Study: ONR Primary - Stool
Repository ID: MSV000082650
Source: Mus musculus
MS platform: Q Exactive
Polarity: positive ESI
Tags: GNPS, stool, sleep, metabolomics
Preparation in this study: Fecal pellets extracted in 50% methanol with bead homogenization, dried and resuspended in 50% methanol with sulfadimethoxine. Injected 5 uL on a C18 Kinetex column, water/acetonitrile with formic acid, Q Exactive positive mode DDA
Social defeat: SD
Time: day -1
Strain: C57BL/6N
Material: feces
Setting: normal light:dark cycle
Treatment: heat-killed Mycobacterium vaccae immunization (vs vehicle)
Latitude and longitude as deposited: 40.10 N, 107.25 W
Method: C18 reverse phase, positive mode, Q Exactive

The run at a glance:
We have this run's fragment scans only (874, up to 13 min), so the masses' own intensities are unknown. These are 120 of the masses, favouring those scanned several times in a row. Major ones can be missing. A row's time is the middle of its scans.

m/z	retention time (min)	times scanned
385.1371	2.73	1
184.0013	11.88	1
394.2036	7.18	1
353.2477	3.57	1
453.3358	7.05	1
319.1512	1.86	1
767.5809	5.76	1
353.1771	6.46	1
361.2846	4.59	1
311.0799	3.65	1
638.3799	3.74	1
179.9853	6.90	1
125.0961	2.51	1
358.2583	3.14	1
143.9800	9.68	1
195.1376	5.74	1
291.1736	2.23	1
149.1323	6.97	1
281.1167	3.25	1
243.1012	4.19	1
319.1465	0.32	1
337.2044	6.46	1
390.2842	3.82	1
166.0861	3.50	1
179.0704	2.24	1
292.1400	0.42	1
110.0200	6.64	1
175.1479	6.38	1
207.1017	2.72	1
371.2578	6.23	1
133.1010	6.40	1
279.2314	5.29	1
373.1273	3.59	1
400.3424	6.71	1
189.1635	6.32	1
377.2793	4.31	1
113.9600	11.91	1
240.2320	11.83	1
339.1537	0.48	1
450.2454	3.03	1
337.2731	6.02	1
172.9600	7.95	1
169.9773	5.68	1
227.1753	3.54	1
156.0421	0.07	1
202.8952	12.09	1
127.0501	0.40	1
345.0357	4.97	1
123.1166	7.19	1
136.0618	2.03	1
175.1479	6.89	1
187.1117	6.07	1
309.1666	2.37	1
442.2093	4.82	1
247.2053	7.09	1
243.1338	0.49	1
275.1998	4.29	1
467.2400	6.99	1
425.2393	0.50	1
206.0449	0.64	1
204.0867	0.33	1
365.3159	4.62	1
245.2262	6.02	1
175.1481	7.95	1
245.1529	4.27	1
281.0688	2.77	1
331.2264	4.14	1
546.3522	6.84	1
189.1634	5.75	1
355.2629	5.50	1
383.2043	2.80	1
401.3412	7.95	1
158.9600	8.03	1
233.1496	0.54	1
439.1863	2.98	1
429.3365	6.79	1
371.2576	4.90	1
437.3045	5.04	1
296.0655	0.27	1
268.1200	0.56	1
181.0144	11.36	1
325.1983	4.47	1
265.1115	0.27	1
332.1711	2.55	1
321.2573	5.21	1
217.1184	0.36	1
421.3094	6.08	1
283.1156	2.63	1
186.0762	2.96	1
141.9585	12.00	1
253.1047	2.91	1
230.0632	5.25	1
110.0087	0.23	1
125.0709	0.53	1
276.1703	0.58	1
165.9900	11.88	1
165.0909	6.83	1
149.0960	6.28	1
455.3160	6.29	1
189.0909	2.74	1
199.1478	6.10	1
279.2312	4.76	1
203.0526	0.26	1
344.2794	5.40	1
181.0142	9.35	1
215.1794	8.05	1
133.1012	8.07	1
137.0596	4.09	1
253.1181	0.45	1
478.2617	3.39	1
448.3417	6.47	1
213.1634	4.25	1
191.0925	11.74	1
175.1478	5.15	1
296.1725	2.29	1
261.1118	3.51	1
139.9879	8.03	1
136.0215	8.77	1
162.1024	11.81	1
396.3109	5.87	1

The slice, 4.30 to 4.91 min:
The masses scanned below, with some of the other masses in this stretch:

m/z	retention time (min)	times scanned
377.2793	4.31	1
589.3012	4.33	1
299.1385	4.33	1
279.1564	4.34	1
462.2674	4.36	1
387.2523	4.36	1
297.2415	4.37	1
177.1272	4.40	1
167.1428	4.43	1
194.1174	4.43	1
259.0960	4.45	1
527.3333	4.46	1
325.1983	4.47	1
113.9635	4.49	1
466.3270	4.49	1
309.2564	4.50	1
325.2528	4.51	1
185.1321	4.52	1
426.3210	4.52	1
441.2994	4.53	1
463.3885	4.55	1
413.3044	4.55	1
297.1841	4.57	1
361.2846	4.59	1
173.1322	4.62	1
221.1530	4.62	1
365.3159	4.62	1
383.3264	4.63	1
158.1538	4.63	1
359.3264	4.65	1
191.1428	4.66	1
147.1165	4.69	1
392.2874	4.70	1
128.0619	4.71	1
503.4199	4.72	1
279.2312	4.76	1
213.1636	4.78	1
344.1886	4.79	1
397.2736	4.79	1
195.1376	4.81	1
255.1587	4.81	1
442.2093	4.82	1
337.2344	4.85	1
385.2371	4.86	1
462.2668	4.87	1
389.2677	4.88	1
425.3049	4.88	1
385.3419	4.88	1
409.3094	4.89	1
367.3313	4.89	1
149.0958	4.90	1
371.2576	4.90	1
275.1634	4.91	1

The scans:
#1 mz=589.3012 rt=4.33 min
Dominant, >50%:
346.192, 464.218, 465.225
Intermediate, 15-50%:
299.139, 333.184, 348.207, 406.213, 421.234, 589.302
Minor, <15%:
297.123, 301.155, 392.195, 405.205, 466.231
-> C33H41N4O6+; most likely C33H40N4O6 as [M+H]+. No structure assigned. (p = 0.83). Likely class: Tetrapyrroles and derivatives.
Structure candidates for C33H40N4O6 [M+H]+, most likely first: 10% CC=C1C(=CC2=NC(=Cc3[nH]c(CC4NC(=O)C(CC)=C4C)c(C)c3CCC(=O)O)C(CCC(=O)O)=C2C)NC(=O)C1C (in silico) | 90% not listed
Fragment ions: 589.302 = C33H41N4O6+ (precursor) | 464.218 = C26H30N3O5+ | 421.234 = C22H33N2O6+ | 406.213 = C24H28N3O3+ | 405.205 = C26H29O4+ | 392.195 = C23H26N3O3+ | 348.207 = C22H26N3O+ | 346.192 = C22H24N3O+ | 301.155 = C17H21N2O3+ | 299.139 = C17H19N2O3+ | 297.123 = C17H17N2O3+

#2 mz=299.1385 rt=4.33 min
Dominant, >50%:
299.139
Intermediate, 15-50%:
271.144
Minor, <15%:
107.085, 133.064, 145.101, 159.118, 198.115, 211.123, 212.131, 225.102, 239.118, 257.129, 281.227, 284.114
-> Tentative composition C17H19N2O3+. This scan alone may not settle the call. (p = 0.76).
Fragment ions: 299.139 = C17H19N2O3+ (precursor) | 271.144 = C16H19N2O2+ | 257.129 = C15H17N2O2+ | 239.118 = C15H15N2O+ | 225.102 = C14H13N2O+ | 212.131 = C14H16N2+• | 211.123 = C14H15N2+ | 198.115 = C13H14N2+• | 159.118 = C12H15+ | 145.101 = C11H13+ | 133.064 = C9H9O+ | 107.085 = C8H11+

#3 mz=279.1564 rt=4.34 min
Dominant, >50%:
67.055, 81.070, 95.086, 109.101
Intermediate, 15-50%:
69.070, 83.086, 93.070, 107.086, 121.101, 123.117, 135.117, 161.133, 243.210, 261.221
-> Tentative composition C14H24NaO4+. (p = 0.59).
Fragment ions: 161.133 = C12H17+ | 135.117 = C10H15+ | 123.117 = C9H15+ | 121.101 = C9H13+ | 109.101 = C8H13+ | 107.086 = C8H11+ | 95.086 = C7H11+ | 93.070 = C7H9+ | 83.086 = C6H11+ | 81.070 = C6H9+ | 69.070 = C5H9+ | 67.055 = C5H7+

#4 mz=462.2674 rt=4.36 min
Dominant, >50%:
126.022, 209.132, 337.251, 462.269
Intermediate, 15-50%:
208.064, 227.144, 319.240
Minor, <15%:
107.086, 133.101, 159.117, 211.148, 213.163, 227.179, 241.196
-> Tentative composition C26H40NO4S+. (p = 0.64).
Fragment ions: 462.269 = C26H40NO4S+ (precursor) | 337.251 = C24H33O+ | 241.196 = C18H25+ | 227.179 = C17H23+ | 227.144 = C16H19O+ | 213.163 = C16H21+ | 211.148 = C16H19+ | 209.132 = C16H17+ | 208.064 = C7H14NO4S+ | 159.117 = C12H15+ | 133.101 = C10H13+ | 126.022 = C2H8NO3S+ | 107.086 = C8H11+

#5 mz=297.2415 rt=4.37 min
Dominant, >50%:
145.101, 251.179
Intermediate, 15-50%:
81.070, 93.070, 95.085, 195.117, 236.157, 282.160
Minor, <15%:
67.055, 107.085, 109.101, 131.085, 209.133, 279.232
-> Tentative composition C18H33O3+. This scan alone may not settle the call. (p = 0.88).
Fragment ions: 279.232 = C18H31O2+ | 145.101 = C11H13+ | 131.085 = C10H11+ | 109.101 = C8H13+ | 107.085 = C8H11+ | 95.085 = C7H11+ | 93.070 = C7H9+ | 81.070 = C6H9+ | 67.055 = C5H7+

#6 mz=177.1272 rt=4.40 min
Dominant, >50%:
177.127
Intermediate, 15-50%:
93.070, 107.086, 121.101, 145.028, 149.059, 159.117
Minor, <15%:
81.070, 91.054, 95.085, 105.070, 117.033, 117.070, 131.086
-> Composition C12H17O+; not identified further. This scan alone may not settle the call. (p = 0.98).
Fragment ions: 177.127 = C12H17O+ (precursor) | 159.117 = C12H15+ | 131.086 = C10H11+ | 121.101 = C9H13+ | 117.070 = C9H9+ | 107.086 = C8H11+ | 105.070 = C8H9+ | 95.085 = C7H11+ | 93.070 = C7H9+ | 91.054 = C7H7+ | 81.070 = C6H9+

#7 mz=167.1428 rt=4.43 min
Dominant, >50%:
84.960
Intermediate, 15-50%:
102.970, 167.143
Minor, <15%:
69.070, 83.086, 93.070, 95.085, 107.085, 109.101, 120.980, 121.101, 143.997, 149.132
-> Composition C11H19O+; not identified further. Some main peaks are unassigned, so the spectrum may be mixed.

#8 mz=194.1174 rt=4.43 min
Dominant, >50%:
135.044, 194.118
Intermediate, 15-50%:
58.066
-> Tentatively (4-carboxyphenyl)methyl-trimethylazanium, C[N+](C)(C)Cc1ccc(C(=O)O)cc1 (C11H16NO2, [M]+). (p = 0.57).
Structure candidates for C11H16NO2 [M]+, most likely first: 57% (4-carboxyphenyl)methyl-trimethylazanium, C[N+](C)(C)Cc1ccc(C(=O)O)cc1 | 6% (3-carboxyphenyl)methyl-trimethylazanium, C[N+](C)(C)Cc1cccc(C(=O)O)c1 | 37% not listed
Fragment ions: 194.118 = C11H16NO2+ (precursor) | 135.044 = C8H7O2+ | 58.066 = C3H8N+

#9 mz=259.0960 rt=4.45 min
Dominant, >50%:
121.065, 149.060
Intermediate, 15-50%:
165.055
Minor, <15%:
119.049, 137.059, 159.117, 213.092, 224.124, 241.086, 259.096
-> Composition C15H15O4+; not identified further. (p = 1.00). Likely class: Stilbenes.
Fragment ions: 259.096 = C15H15O4+ (precursor) | 241.086 = C15H13O3+ | 213.092 = C14H13O2+ | 165.055 = C9H9O3+ | 159.117 = C12H15+ | 149.060 = C9H9O2+ | 137.059 = C8H9O2+ | 121.065 = C8H9O+ | 119.049 = C8H7O+

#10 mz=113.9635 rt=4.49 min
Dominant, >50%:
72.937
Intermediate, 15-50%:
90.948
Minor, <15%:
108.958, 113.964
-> Probably not a sample metabolite as such: iron adduct ion, FeC2H4NO+. (p = 0.97)

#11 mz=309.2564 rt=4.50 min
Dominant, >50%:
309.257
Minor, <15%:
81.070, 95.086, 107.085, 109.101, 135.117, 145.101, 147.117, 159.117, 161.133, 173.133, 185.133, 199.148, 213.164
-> Tentative composition C23H33+. This ion alone may not settle the call. (p = 0.86).
Fragment ions: 309.257 = C23H33+ (precursor) | 213.164 = C16H21+ | 199.148 = C15H19+ | 185.133 = C14H17+ | 173.133 = C13H17+ | 161.133 = C12H17+ | 159.117 = C12H15+ | 147.117 = C11H15+ | 145.101 = C11H13+ | 135.117 = C10H15+ | 109.101 = C8H13+ | 107.085 = C8H11+ | 95.086 = C7H11+ | 81.070 = C6H9+

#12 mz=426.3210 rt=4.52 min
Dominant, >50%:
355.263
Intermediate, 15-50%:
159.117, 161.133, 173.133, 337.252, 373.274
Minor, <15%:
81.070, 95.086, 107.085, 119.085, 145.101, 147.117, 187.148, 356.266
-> [M+NH4]+ of C24H40O5, probably Muricholic acid, CC(CCC(=O)O)C1CCC2C3C(O)C(O)C4CC(O)CCC4(C)C3CCC12C. (p = 0.73). Likely class: Steroids and steroid derivatives.
Structure candidates for C24H40O5 [M+NH4]+, most likely first: 73% Muricholic acid, CC(CCC(=O)O)C1CCC2C3C(O)C(O)C4CC(O)CCC4(C)C3CCC12C | 5% CC(CCC(=O)O)C1CCC2C3C(O)CC4CC(O)CCC4(C)C3C(O)CC12C | 22% not listed
Fragment ions: 373.274 = C24H37O3+ | 355.263 = C24H35O2+ | 337.252 = C24H33O+ | 187.148 = C14H19+ | 173.133 = C13H17+ | 161.133 = C12H17+ | 159.117 = C12H15+ | 147.117 = C11H15+ | 145.101 = C11H13+ | 119.085 = C9H11+ | 107.085 = C8H11+ | 95.086 = C7H11+ | 81.070 = C6H9+

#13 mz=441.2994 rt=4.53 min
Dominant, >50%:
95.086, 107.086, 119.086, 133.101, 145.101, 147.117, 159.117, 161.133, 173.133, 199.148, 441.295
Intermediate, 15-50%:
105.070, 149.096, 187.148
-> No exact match. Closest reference: Asiatic Acid, CC1CCC2(C(=O)O)CCC3(C)C(=CCC4C5(C)CC(O)C(O)C(C)(CO)C5CCC43C)C2C1C ([M+H-H2O]+ 471.3469), shifted by -30.0470 (-C2H6). 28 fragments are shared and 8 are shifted. Ion formula C28H41O4+. The formula is firmer than the structure.
Fragment ions: 199.148 = C15H19+ | 187.148 = C14H19+ | 173.133 = C13H17+ | 161.133 = C12H17+ | 159.117 = C12H15+ | 147.117 = C11H15+ | 145.101 = C11H13+ | 133.101 = C10H13+ | 119.086 = C9H11+ | 107.086 = C8H11+ | 105.070 = C8H9+ | 95.086 = C7H11+

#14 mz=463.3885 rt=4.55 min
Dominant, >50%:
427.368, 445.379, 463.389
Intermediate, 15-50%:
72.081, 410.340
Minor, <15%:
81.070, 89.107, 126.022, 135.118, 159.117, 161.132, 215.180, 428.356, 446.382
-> C28H51N2O3+; most likely C28H50N2O3 as [M+H]+. No structure assigned. (p = 0.96). Likely class: Steroids and steroid derivatives.
Fragment ions: 463.389 = C28H51N2O3+ (precursor) | 445.379 = C28H49N2O2+ | 427.368 = C28H47N2O+ | 215.180 = C16H23+ | 161.132 = C12H17+ | 159.117 = C12H15+ | 135.118 = C10H15+ | 89.107 = C4H13N2+ | 81.070 = C6H9+ | 72.081 = C4H10N+

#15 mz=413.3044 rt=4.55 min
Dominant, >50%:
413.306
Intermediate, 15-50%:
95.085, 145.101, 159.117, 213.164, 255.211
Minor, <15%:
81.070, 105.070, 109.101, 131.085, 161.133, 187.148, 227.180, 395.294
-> Composition C27H41O3+; not identified further. (p = 1.00). Likely class: Steroids and steroid derivatives.
Fragment ions: 413.306 = C27H41O3+ (precursor) | 395.294 = C27H39O2+ | 255.211 = C19H27+ | 227.180 = C17H23+ | 213.164 = C16H21+ | 187.148 = C14H19+ | 161.133 = C12H17+ | 159.117 = C12H15+ | 145.101 = C11H13+ | 131.085 = C10H11+ | 109.101 = C8H13+ | 105.070 = C8H9+ | 95.085 = C7H11+ | 81.070 = C6H9+

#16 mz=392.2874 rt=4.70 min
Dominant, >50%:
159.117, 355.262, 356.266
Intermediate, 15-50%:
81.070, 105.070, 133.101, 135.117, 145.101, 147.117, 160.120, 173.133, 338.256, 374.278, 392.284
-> C24H39O4+; most likely C24H38O4 as [M+H]+. No structure assigned. (p = 0.76) Likely class: Steroids and steroid derivatives. The selected precursor is its M+1 isotope peak.

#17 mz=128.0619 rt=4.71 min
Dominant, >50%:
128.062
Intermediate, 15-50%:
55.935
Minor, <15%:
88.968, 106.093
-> Reads as inorganic or metal-containing ion. This scan alone may not settle the call. (p = 0.78)

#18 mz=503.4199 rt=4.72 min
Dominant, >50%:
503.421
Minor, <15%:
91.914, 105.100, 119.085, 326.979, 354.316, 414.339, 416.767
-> Tentative composition C31H55N2O3+. This scan alone may not settle the call.

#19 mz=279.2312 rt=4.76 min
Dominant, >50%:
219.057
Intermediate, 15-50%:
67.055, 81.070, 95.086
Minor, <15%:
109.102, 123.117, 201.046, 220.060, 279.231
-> Composition C18H31O2+; not identified further.

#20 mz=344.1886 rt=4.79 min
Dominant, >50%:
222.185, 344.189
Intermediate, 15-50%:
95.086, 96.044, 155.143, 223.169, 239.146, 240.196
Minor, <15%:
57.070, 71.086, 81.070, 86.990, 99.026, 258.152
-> C17H30NO4S+; most likely C17H29NO4S as [M+H]+. No structure assigned. (p = 0.77). Likely class: Carboxylic acids and derivatives.
Fragment ions: 344.189 = C17H30NO4S+ (precursor) | 258.152 = C13H24NO2S+ | 240.196 = C14H26NO2+ | 239.146 = C14H23OS+ | 223.169 = C14H23O2+ | 222.185 = C14H24NO+ | 155.143 = C10H19O+ | 99.026 = C5H7S+ | 96.044 = C5H6NO+ | 95.086 = C7H11+ | 86.990 = C3H3OS+ | 81.070 = C6H9+ | 71.086 = C5H11+ | 57.070 = C4H9+

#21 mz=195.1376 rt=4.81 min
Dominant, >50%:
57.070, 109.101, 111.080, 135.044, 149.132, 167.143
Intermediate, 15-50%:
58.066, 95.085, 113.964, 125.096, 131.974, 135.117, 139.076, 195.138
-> C12H19O2+; most likely C12H18O2 as [M+H]+. No structure assigned. (p = 0.72).
Fragment ions: 195.138 = C12H19O2+ (precursor) | 167.143 = C11H19O+ | 149.132 = C11H17+ | 139.076 = C8H11O2+ | 135.117 = C10H15+ | 125.096 = C8H13O+ | 111.080 = C7H11O+ | 109.101 = C8H13+ | 95.085 = C7H11+ | 57.070 = C4H9+

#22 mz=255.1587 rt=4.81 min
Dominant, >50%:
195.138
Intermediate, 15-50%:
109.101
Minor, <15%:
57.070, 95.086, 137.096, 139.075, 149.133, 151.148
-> C14H23O4+; most likely C14H22O4 as [M+H]+. No structure assigned. (p = 0.89).
Fragment ions: 195.138 = C12H19O2+ | 151.148 = C11H19+ | 149.133 = C11H17+ | 139.075 = C8H11O2+ | 137.096 = C9H13O+ | 109.101 = C8H13+ | 95.086 = C7H11+ | 57.070 = C4H9+

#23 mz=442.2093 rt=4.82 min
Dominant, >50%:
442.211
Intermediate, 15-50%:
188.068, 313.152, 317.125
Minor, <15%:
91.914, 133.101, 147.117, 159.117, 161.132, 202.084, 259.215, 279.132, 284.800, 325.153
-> Tentative composition C25H29N3NaO3+. (p = 0.61).
Fragment ions: 442.211 = C25H29N3NaO3+ (precursor) | 325.153 = C17H22N2NaO3+ | 317.125 = C18H18N2NaO2+ | 313.152 = C16H22N2NaO3+ | 202.084 = C10H13NNaO2+ | 188.068 = C9H11NNaO2+ | 161.132 = C12H17+ | 159.117 = C12H15+ | 147.117 = C11H15+ | 133.101 = C10H13+

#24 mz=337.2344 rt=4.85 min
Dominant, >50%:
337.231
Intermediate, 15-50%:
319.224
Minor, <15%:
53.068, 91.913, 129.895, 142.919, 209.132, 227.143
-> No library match. No formula scored well. Losses from the precursor: H2O to 319.224.

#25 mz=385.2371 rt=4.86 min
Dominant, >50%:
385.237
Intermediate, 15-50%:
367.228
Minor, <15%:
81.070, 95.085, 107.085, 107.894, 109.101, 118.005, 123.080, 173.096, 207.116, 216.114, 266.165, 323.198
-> Composition C24H33O4+; not identified further. (p = 0.95). Likely class: Steroids and steroid derivatives.
Fragment ions: 385.237 = C24H33O4+ (precursor) | 367.228 = C24H31O3+ | 216.114 = C14H16O2+• | 207.116 = C16H15+ | 173.096 = C12H13O+ | 123.080 = C8H11O+ | 109.101 = C8H13+ | 107.085 = C8H11+ | 95.085 = C7H11+ | 81.070 = C6H9+

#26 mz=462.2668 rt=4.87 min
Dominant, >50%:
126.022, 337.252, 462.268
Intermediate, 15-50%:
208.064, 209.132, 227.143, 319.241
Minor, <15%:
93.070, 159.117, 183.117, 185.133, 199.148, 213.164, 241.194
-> Tentative composition C26H40NO4S+. (p = 0.64).
Fragment ions: 462.268 = C26H40NO4S+ (precursor) | 337.252 = C24H33O+ | 319.241 = C24H31+ | 241.194 = C18H25+ | 227.143 = C16H19O+ | 213.164 = C16H21+ | 209.132 = C16H17+ | 208.064 = C7H14NO4S+ | 199.148 = C15H19+ | 185.133 = C14H17+ | 183.117 = C14H15+ | 159.117 = C12H15+ | 126.022 = C2H8NO3S+ | 93.070 = C7H9+

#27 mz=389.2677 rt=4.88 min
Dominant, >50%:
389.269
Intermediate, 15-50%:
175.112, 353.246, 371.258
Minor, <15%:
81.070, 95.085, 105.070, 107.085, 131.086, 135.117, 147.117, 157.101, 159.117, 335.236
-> Comes out with scan 21, and together they fit one molecule, C12H18O2, as [M+H]+ there and [2M+H]+ here. So this ion is probably C24H37O4+.
Fragment ions: 389.269 = C24H37O4+ (precursor) | 371.258 = C24H35O3+ | 335.236 = C24H31O+ | 175.112 = C12H15O+ | 159.117 = C12H15+ | 157.101 = C12H13+ | 147.117 = C11H15+ | 135.117 = C10H15+ | 131.086 = C10H11+ | 107.085 = C8H11+ | 105.070 = C8H9+ | 95.085 = C7H11+ | 81.070 = C6H9+

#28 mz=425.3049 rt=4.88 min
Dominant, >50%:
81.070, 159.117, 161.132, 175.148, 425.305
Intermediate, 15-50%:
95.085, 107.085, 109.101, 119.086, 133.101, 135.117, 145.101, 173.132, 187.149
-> Level 3: related to the [M+H-H2O]+ ion of enoxolone, CC1(C(=O)O)CCC2(C)CCC3(C)C(=CC(=O)C4C5(C)CCC(O)C(C)(C)C5CCC43C)C2C1, with -C2H4 (-28.0313 Da). (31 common, 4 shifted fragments) That gives C28H41O3+. The link is tentative.
Fragment ions: 425.305 = C28H41O3+ (precursor) | 187.149 = C14H19+ | 175.148 = C13H19+ | 173.132 = C13H17+ | 161.132 = C12H17+ | 159.117 = C12H15+ | 145.101 = C11H13+ | 135.117 = C10H15+ | 133.101 = C10H13+ | 119.086 = C9H11+ | 109.101 = C8H13+ | 107.085 = C8H11+ | 95.085 = C7H11+ | 81.070 = C6H9+

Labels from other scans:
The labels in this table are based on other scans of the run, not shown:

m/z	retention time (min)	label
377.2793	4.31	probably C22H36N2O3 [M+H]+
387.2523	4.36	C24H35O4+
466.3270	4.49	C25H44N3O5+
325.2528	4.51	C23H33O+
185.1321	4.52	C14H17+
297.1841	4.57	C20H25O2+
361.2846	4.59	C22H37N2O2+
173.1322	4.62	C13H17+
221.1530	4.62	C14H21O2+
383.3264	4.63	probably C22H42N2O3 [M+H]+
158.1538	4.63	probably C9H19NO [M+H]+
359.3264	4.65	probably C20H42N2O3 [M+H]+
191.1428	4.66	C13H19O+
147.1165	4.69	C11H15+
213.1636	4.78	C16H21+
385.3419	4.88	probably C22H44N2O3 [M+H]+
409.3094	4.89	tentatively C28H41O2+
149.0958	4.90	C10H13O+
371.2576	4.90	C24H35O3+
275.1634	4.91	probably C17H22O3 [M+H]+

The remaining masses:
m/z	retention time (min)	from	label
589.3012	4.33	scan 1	probably C33H40N4O6 [M+H]+
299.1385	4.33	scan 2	tentatively C17H19N2O3+
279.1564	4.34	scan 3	tentatively C14H24NaO4+
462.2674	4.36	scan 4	tentatively C26H40NO4S+
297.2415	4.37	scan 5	tentatively C18H33O3+
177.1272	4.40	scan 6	probably C12H17O+
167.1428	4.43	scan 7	probably C11H19O+ (the spectrum may be mixed)
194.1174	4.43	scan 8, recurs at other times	tentatively (4-carboxyphenyl)methyl-trimethylazanium, C11H16NO2 [M]+, usually a lab contaminant (perhaps background, or a peak's tail)
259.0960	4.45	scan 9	C15H15O4+
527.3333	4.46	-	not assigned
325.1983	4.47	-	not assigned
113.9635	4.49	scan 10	probably an iron adduct ion
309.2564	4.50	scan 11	tentatively C23H33+
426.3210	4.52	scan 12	likely Muricholic acid, C24H40O5 [M+NH4]+
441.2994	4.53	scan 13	C28H41O4+
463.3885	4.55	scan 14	probably C28H50N2O3 [M+H]+
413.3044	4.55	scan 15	C27H41O3+
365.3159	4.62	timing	probably [M+H-H2O]+ of the molecule that gives 383.3264 (C22H42N2O3)
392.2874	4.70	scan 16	perhaps an isotope peak of C24H39O4+
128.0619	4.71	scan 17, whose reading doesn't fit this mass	not assigned
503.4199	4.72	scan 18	tentatively C31H55N2O3+
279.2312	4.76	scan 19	probably C18H31O2+
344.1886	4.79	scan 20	probably C17H29NO4S [M+H]+
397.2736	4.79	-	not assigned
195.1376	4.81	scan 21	probably C12H18O2 [M+H]+
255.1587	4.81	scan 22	probably C14H22O4 [M+H]+
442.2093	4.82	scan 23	tentatively C25H29N3NaO3+
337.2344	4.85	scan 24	not assigned
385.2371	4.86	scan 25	C24H33O4+
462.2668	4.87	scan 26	tentatively C26H40NO4S+
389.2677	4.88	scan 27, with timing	probably [2M+H]+ of the molecule that gives 195.1376 (C12H18O2)
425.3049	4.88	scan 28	C28H41O3+
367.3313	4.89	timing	probably [M+H-H2O]+ of the molecule that gives 385.3419 (C22H44N2O3)

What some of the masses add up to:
- At 4.63 min, 2 masses probably come from one molecule, C22H42N2O3: 383.3264 [M+H]+ and 365.3159 [M+H-H2O]+.
- At 4.81 min, 2 masses probably come from one molecule, C12H18O2: 195.1376 [M+H]+ and 389.2677 [2M+H]+.
- At 4.88 min, 2 masses probably come from one molecule, C22H44N2O3: 385.3419 [M+H]+ and 367.3313 [M+H-H2O]+.